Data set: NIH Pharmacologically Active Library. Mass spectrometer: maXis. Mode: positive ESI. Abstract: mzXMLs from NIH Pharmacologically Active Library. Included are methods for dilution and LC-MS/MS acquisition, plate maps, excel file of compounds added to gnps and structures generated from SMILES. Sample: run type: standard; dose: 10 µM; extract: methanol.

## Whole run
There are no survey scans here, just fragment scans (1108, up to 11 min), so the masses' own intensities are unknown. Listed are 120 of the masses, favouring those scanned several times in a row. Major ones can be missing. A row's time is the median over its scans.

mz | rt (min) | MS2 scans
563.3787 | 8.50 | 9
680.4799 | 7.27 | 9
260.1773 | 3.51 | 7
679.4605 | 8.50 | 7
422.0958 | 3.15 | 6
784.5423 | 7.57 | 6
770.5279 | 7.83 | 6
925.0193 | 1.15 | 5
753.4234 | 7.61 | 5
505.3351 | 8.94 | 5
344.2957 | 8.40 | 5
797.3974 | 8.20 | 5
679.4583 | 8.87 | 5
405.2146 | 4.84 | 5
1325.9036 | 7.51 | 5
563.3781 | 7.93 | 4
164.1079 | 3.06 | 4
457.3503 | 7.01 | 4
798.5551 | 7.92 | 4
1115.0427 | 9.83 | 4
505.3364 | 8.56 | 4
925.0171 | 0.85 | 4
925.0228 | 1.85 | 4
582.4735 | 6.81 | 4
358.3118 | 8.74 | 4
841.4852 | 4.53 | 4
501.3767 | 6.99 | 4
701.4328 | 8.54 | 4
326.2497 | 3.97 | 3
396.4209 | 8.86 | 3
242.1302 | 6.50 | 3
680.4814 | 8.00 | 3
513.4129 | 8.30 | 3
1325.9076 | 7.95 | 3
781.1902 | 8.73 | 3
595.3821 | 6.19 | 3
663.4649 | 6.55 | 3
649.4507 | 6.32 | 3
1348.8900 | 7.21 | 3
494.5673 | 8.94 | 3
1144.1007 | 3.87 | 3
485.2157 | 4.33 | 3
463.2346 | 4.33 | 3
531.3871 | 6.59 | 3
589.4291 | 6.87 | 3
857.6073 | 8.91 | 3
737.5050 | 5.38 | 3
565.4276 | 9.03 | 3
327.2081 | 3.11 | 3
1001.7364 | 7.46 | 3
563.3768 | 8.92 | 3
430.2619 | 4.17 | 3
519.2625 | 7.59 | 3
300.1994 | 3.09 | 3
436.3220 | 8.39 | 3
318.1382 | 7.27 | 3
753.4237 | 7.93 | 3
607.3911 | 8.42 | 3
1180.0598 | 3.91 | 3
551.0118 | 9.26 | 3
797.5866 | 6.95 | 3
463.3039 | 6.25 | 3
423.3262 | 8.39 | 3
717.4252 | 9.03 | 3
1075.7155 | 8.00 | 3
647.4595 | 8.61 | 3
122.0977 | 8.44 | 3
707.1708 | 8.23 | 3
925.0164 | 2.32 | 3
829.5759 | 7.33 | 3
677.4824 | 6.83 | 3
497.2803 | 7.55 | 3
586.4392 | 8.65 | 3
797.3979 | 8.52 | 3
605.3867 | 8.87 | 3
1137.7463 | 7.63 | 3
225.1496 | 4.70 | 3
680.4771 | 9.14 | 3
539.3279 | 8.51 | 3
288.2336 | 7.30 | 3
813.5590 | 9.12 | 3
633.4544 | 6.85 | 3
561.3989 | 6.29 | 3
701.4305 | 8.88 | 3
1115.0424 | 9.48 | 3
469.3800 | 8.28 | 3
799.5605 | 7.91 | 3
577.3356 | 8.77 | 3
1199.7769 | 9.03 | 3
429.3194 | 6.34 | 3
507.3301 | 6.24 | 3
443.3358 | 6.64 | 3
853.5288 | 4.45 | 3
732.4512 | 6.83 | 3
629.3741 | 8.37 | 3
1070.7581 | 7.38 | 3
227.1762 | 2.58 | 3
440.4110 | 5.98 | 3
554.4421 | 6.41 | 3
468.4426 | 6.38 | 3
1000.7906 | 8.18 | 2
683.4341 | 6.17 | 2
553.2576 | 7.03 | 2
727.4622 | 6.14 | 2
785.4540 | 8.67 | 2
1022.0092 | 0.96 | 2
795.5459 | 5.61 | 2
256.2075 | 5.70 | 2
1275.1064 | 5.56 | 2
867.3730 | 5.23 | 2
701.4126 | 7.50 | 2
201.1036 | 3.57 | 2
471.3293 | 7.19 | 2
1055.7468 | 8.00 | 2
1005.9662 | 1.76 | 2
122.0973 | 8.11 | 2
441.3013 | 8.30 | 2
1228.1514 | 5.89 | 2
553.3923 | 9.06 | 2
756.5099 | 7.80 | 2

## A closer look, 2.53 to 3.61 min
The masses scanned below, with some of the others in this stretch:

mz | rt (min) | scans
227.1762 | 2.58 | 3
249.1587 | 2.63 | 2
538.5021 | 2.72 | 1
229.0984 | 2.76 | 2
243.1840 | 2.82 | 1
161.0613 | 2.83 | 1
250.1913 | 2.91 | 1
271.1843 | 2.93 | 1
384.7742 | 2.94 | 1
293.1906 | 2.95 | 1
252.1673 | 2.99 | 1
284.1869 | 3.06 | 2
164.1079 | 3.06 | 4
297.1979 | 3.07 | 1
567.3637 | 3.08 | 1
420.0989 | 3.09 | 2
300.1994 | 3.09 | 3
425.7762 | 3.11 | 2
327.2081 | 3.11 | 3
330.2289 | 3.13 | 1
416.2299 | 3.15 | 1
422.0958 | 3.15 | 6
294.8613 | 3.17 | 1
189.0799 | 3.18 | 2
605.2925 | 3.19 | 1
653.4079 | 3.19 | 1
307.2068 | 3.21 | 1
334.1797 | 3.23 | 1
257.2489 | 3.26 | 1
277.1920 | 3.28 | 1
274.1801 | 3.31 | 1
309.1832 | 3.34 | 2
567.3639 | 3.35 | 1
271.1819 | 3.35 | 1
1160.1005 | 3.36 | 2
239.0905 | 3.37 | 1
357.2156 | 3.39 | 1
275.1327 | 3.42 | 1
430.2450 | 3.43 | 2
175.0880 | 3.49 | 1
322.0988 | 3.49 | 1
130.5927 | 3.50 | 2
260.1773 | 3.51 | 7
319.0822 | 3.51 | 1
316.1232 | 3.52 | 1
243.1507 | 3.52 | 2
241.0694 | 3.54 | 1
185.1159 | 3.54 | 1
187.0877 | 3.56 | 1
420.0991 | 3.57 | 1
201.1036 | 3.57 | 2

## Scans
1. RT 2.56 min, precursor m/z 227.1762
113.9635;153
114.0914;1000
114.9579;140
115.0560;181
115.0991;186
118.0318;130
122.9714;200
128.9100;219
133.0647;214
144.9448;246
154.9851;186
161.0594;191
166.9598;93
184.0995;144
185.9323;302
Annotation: Composition C12H23N2O2+; not identified further. A better scan would help confirm this. Much of the strong signal is not assigned to this ion.

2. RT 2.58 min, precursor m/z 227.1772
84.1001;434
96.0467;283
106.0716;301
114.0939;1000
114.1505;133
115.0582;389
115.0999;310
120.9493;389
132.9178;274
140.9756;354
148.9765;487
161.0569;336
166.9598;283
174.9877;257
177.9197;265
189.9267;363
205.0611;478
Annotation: Composition C12H23N2O2+; not identified further. A better scan would help confirm this. Much of the strong signal is not assigned to this ion.

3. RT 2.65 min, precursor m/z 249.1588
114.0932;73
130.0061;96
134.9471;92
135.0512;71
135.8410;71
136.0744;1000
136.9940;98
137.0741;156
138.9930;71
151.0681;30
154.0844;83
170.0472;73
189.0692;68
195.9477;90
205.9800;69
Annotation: Composition C12H22N2NaO2+; not identified further. A better scan would help confirm this.
Peak assignments:
135.0512 C5H8N2NaO+

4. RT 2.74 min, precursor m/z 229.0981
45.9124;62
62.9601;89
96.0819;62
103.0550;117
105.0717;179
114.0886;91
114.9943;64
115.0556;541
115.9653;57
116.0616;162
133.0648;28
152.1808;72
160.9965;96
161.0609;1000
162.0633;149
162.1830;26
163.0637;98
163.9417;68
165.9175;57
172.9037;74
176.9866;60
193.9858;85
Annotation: Composition C13H13N2O2+; not identified further.
Peak assignments:
103.0550 C8H7+
115.0556 C9H7+
161.0609 C10H9O2+ (C3H4N2 lost)

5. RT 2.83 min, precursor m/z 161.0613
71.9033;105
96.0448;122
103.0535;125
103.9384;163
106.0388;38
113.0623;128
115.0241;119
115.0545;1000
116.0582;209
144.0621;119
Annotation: Ion formula probably C10H9O2+. May be an in-source fragment.
Peak assignments:
103.0535 C8H7+ (C2H2O2 lost)
115.0545 C9H7+ (CH2O2 lost)

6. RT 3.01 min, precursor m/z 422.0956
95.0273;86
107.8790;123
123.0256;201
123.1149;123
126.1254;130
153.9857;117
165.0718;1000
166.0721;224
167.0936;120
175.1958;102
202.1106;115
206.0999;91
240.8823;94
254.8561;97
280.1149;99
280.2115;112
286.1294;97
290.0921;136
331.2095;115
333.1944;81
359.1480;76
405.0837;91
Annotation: [M+H]+ of C21H23BrFNO2; a weak lead is Bromperidol, O=C(CCCN1CCC(O)(c2ccc(Br)cc2)CC1)c1ccc(F)cc1 or something close to it. The selected precursor is its M+2 isotope peak.

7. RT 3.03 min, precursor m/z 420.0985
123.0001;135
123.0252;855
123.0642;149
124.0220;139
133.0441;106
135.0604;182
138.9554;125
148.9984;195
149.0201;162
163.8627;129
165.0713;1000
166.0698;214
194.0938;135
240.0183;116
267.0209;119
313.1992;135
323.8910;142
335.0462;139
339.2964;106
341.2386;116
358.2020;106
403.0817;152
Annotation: [M+H]+ of C21H23BrFNO2; best candidate, uncertain: Bromperidol, O=C(CCCN1CCC(O)(c2ccc(Br)cc2)CC1)c1ccc(F)cc1.
Peak assignments:
123.0252 C7H4FO+
133.0441 C9H6F+
135.0604 C9H8F+
138.9554 C3H5BrF+
194.0938 C14H12N+
335.0462 C17H17BrFO+ (C4H7NO lost)
Candidates for C21H23BrFNO2 [M+H]+, with the chance of each:
Bromperidol, O=C(CCCN1CCC(O)(c2ccc(Br)cc2)CC1)c1ccc(F)cc1: 61%
none of these: 39%

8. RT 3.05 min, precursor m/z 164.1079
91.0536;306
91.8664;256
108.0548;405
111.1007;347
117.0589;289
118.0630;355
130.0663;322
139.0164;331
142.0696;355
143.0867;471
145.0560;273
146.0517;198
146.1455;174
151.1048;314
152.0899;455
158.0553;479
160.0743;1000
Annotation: Ion formula probably C10H14NO+. A better scan would help confirm this. Much of the strong signal is not assigned to this ion.

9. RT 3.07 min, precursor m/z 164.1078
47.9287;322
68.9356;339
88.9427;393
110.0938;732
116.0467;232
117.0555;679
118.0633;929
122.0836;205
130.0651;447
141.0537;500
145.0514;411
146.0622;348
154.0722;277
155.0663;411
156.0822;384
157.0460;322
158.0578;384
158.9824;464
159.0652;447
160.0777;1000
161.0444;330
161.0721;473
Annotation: Ion formula probably C10H14NO+. A better scan would help confirm this. Much of the strong signal is not assigned to this ion.

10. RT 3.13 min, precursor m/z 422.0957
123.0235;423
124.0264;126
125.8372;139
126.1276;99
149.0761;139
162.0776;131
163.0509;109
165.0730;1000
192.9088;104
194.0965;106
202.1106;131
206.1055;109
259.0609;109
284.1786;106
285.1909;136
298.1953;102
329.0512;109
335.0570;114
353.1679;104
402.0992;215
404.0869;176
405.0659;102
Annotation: Ion formula probably C21H24BrFNO2+. The selected precursor is its M+2 isotope peak.

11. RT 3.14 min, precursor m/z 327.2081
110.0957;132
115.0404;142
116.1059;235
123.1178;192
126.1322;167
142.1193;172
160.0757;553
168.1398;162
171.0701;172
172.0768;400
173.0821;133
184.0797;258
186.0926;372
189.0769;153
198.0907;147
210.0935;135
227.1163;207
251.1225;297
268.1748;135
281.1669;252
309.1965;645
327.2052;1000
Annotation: [M+H]+ of C20H26N2O2, probably hydroquinidine, CCC1CN2CCC1CC2C(O)c1ccnc2ccc(OC)cc12.
Peak assignments:
110.0957 C7H12N+
116.1059 C6H14NO+
123.1178 C9H15+
160.0757 C10H10NO+
168.1398 C10H18NO+
172.0768 C11H10NO+
186.0926 C12H12NO+
198.0907 C13H12NO+
227.1163 C14H15N2O+
281.1669 C18H21N2O+ (C2H6O lost)
309.1965 C20H25N2O+ (H2O lost)
327.2052 precursor
Candidates for C20H26N2O2 [M+H]+, with the chance of each:
hydroquinidine, CCC1CN2CCC1CC2C(O)c1ccnc2ccc(OC)cc12: 77%
CC=CC1CCN(C)C(C(O)c2ccnc3ccc(OC)cc23)C1: 5%
C=CC1CNCCC1CCC(O)c1ccnc2ccc(OC)cc12: 4%
none of these: 14%

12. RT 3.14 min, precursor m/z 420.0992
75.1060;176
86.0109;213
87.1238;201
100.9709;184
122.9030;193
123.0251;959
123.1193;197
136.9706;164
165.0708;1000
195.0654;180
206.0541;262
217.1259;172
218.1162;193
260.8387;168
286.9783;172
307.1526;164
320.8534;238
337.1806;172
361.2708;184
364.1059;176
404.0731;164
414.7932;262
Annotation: [M+H]+ of C21H23BrFNO2; best candidate, uncertain: Bromperidol, O=C(CCCN1CCC(O)(c2ccc(Br)cc2)CC1)c1ccc(F)cc1.
Peak assignments:
123.0251 C7H4FO+
206.0541 C8H17BrN+
218.1162 C13H16NO2+
364.1059 C19H24BrFN+ (C2O2 lost)
Candidates for C21H23BrFNO2 [M+H]+, with the chance of each:
Bromperidol, O=C(CCCN1CCC(O)(c2ccc(Br)cc2)CC1)c1ccc(F)cc1: 61%
none of these: 39%

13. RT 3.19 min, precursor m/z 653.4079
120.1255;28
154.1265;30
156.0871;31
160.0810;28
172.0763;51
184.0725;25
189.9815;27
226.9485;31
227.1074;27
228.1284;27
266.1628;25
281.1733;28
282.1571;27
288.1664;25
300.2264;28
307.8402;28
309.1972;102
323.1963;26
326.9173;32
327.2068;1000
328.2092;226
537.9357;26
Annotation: Appears at about the same time as scan 11, and the two masses fit one molecule, C20H26N2O2, as [M+H]+ there and [2M+H]+ here. [2M+H]+ of C20H26N2O2; a weak lead is hydroquinidine, CCC1CN2CCC1CC2C(O)c1ccnc2ccc(OC)cc12 or something close to it. Another ion of the same compound would help confirm this.
Peak assignments:
172.0763 C11H10NO+
309.1972 C20H25N2O+

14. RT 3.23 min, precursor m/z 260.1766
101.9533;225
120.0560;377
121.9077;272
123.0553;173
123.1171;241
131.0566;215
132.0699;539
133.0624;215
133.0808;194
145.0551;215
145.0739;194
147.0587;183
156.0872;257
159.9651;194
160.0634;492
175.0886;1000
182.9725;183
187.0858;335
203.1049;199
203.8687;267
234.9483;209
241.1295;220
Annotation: Composition C15H22N3O+; not identified further. Much of the strong signal is not assigned to this ion.

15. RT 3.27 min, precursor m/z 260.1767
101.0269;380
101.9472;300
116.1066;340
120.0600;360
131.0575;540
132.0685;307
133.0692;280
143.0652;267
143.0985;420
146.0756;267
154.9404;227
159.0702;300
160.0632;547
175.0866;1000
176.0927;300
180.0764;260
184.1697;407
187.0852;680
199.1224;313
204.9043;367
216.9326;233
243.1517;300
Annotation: [M+H]+ of C15H21N3O; best candidate, uncertain: Primaquine, COc1cc(NC(C)CCCN)c2ncccc2c1.

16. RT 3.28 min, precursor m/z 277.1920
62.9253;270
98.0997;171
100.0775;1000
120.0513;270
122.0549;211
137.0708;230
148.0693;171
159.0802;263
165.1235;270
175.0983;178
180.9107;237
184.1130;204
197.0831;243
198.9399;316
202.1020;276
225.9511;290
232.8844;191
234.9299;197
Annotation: Ion formula probably C16H25N2O2+. Much of the strong signal is not assigned to this ion.

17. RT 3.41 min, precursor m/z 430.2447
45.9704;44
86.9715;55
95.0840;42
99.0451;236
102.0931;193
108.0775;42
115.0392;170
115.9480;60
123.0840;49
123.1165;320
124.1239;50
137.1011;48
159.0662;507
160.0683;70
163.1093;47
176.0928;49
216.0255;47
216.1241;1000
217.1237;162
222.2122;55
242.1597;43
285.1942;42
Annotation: [M+H]+ of C21H35NO8, probably COC(=O)CCC(=O)OCCN1C(C)(C)CC(OC(=O)CCC(=O)OC)CC1(C)C.
Peak assignments:
95.0840 C7H11+
99.0451 C5H7O2+
115.0392 C5H7O3+
123.1165 C9H15+
159.0662 C7H11O4+
176.0928 C7H14NO4+
216.1241 C10H18NO4+
217.1237 C14H17O2+
Candidates for C21H35NO8 [M+H]+, with the chance of each:
COC(=O)CCC(=O)OCCN1C(C)(C)CC(OC(=O)CCC(=O)OC)CC1(C)C: 75%
none of these: 25%

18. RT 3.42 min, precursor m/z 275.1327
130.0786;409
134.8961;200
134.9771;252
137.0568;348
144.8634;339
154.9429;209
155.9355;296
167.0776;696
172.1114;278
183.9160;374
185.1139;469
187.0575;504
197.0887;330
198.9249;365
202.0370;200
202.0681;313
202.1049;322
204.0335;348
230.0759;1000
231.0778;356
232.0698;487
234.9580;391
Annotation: Composition C16H20ClN2+; not identified further. Much of the strong signal is not assigned to this ion.

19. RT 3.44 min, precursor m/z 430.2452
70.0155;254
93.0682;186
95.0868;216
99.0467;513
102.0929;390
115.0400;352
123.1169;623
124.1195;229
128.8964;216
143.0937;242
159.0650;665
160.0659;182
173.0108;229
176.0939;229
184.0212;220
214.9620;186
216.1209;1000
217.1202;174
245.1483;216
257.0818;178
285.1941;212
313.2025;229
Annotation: [M+H]+ of C21H35NO8, probably COC(=O)CCC(=O)OCCN1C(C)(C)CC(OC(=O)CCC(=O)OC)CC1(C)C. A better scan would help confirm this.
Peak assignments:
93.0682 C7H9+
95.0868 C7H11+
102.0929 C5H12NO+
115.0400 C5H7O3+
123.1169 C9H15+
159.0650 C7H11O4+
216.1209 C10H18NO4+
217.1202 C14H17O2+
Candidates for C21H35NO8 [M+H]+, with the chance of each:
COC(=O)CCC(=O)OCCN1C(C)(C)CC(OC(=O)CCC(=O)OC)CC1(C)C: 73%
none of these: 27%

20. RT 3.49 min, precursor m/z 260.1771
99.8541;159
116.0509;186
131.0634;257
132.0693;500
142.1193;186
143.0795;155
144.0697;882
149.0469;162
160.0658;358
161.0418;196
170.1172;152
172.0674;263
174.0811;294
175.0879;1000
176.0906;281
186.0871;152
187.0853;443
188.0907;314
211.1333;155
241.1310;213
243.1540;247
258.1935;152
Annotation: [M+H]+ of C15H21N3O; best candidate, uncertain: Primaquine, COc1cc(NC(C)CCCN)c2ncccc2c1. Much of the strong signal is not assigned to this ion.

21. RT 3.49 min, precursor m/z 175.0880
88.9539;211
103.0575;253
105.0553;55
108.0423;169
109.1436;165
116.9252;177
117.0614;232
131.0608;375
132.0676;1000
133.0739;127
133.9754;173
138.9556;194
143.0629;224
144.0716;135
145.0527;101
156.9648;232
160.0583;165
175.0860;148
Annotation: [M+H]+ of C10H10N2O; a weak lead is 6-methoxyquinolin-8-amine, COc1cc(N)c2ncccc2c1 or something close to it. Much of the strong signal is not assigned to this ion.

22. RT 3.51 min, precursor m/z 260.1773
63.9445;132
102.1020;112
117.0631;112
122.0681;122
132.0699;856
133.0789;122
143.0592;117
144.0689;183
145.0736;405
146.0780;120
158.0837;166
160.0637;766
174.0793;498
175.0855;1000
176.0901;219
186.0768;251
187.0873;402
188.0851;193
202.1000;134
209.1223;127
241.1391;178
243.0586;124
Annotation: [M+H]+ of C15H21N3O; best candidate, uncertain: Primaquine, COc1cc(NC(C)CCCN)c2ncccc2c1.
Peak assignments:
102.1020 C4H12N3+
143.0592 C9H7N2+
175.0855 C10H11N2O+ (C5H11N lost)
187.0873 C11H11N2O+ (C4H11N lost)
Candidates for C15H21N3O [M+H]+, with the chance of each:
Primaquine, COc1cc(NC(C)CCCN)c2ncccc2c1: 61%
1-N-(6-methoxyquinolin-8-yl)pentane-1,4-diamine, COc1cc(NCCCC(C)N)c2ncccc2c1: 12%
3-N-(6-methoxyquinolin-8-yl)pentane-1,3-diamine, CCC(CCN)Nc1cc(OC)cc2cccnc12: 6%
none of these: 21%

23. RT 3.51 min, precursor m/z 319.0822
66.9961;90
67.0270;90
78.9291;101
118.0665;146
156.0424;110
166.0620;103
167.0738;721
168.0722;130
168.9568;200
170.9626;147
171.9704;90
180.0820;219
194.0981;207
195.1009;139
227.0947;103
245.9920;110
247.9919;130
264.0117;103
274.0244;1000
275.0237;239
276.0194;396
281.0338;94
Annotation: [M+H]+ of C16H19BrN2; best candidate, uncertain: Brompheniramine, CN(C)CCC(c1ccc(Br)cc1)c1ccccn1. Much of the strong signal is not assigned to this ion.

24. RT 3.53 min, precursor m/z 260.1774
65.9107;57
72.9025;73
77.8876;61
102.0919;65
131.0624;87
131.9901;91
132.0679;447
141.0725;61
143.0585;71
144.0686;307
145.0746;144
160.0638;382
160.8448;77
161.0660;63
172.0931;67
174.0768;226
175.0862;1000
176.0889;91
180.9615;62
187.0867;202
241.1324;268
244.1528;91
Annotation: [M+H]+ of C15H21N3O: Primaquine, COc1cc(NC(C)CCCN)c2ncccc2c1.
Peak assignments:
102.0919 C5H12NO+
143.0585 C9H7N2+
175.0862 C10H11N2O+ (C5H11N lost)
187.0867 C11H11N2O+ (C4H11N lost)
Candidates for C15H21N3O [M+H]+, with the chance of each:
Primaquine, COc1cc(NC(C)CCCN)c2ncccc2c1: 95%
none of these: 5%

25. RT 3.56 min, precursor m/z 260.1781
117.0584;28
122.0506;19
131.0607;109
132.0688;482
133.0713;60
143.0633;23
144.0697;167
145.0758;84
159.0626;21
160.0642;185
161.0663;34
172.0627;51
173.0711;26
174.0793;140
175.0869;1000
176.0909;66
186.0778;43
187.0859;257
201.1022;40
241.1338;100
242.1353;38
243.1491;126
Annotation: [M+H]+ of C15H21N3O: Primaquine, COc1cc(NC(C)CCCN)c2ncccc2c1.
Peak assignments:
131.0607 C8H7N2+
145.0758 C9H9N2+
175.0869 C10H11N2O+ (C5H11N lost)
187.0859 C11H11N2O+ (C4H11N lost)
243.1491 C15H19N2O+ (NH3 lost)
Candidates for C15H21N3O [M+H]+, with the chance of each:
Primaquine, COc1cc(NC(C)CCCN)c2ncccc2c1: 99%
none of these: 1%

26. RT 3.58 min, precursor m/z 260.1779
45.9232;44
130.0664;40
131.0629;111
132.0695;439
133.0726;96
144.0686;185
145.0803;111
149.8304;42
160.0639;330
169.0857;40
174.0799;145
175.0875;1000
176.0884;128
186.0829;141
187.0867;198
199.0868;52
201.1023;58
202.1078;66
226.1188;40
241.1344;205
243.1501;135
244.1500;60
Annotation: [M+H]+ of C15H21N3O: Primaquine, COc1cc(NC(C)CCCN)c2ncccc2c1.
Peak assignments:
175.0875 C10H11N2O+ (C5H11N lost)
187.0867 C11H11N2O+ (C4H11N lost)
201.1023 C12H13N2O+ (C3H9N lost)
243.1501 C15H19N2O+ (NH3 lost)
Candidates for C15H21N3O [M+H]+, with the chance of each:
Primaquine, COc1cc(NC(C)CCCN)c2ncccc2c1: 98%
none of these: 2%

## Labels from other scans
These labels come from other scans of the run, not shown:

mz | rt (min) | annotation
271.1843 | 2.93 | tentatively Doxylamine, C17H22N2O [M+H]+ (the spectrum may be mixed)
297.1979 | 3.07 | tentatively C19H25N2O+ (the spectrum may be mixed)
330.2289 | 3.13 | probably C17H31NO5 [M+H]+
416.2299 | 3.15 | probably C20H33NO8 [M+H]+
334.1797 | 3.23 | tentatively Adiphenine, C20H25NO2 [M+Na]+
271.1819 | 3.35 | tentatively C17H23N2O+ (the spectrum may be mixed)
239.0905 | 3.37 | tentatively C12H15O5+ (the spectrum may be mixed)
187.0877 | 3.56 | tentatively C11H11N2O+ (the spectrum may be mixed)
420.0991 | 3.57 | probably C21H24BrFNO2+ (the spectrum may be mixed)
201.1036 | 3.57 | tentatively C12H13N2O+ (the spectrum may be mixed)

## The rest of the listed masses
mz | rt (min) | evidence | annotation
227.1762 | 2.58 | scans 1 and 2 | probably C12H23N2O2+ (the spectrum may be mixed)
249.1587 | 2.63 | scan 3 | probably C12H22N2NaO2+
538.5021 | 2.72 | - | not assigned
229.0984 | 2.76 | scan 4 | C13H13N2O2+
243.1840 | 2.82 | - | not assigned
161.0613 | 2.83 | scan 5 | tentatively C10H9O2+
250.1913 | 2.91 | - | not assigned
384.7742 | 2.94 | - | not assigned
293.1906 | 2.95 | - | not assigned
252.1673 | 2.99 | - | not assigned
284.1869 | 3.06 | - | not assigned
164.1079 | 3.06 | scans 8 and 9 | tentatively C10H14NO+ (the spectrum may be mixed)
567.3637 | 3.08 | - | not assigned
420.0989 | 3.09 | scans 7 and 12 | tentatively Bromperidol, C21H23BrFNO2 [M+H]+
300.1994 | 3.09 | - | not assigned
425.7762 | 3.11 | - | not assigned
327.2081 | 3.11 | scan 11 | likely hydroquinidine, C20H26N2O2 [M+H]+
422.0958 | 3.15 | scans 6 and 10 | perhaps an isotope peak of C21H24BrFNO2+
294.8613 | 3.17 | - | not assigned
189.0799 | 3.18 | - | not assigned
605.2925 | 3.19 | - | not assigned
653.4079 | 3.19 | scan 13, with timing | probably [2M+H]+ of the molecule that gives 327.2081 (likely hydroquinidine)
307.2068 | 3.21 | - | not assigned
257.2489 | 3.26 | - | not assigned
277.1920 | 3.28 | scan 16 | tentatively C16H25N2O2+ (the spectrum may be mixed)
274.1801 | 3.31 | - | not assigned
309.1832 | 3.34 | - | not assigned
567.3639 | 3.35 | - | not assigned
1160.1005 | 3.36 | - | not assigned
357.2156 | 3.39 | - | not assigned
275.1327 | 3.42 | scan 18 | probably C16H20ClN2+ (the spectrum may be mixed)
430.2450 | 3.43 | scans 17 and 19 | likely COC(=O)CCC(=O)OCCN1C(C)(C)CC(OC(=O)CCC(=O)OC)CC1(C)C, C21H35NO8 [M+H]+, usually a lab contaminant
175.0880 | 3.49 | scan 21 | tentatively 6-methoxyquinolin-8-amine or an isomer, C10H10N2O [M+H]+ (the spectrum may be mixed)
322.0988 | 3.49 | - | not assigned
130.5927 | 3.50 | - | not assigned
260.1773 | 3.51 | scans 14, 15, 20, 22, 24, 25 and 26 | Primaquine, C15H21N3O [M+H]+
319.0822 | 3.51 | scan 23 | tentatively Brompheniramine, C16H19BrN2 [M+H]+ (the spectrum may be mixed)
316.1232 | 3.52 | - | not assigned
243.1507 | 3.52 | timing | probably [M+H-NH3]+ of the molecule that gives 260.1773 (Primaquine)
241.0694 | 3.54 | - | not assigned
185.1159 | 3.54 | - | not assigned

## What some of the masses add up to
- At 3.11 min, 2 masses probably come from one molecule, likely hydroquinidine (C20H26N2O2): 327.2081 [M+H]+ and 653.4079 [2M+H]+.
- At 3.51 min, 2 masses probably come from one molecule, Primaquine (C15H21N3O): 260.1773 [M+H]+ and 243.1507 [M+H-NH3]+.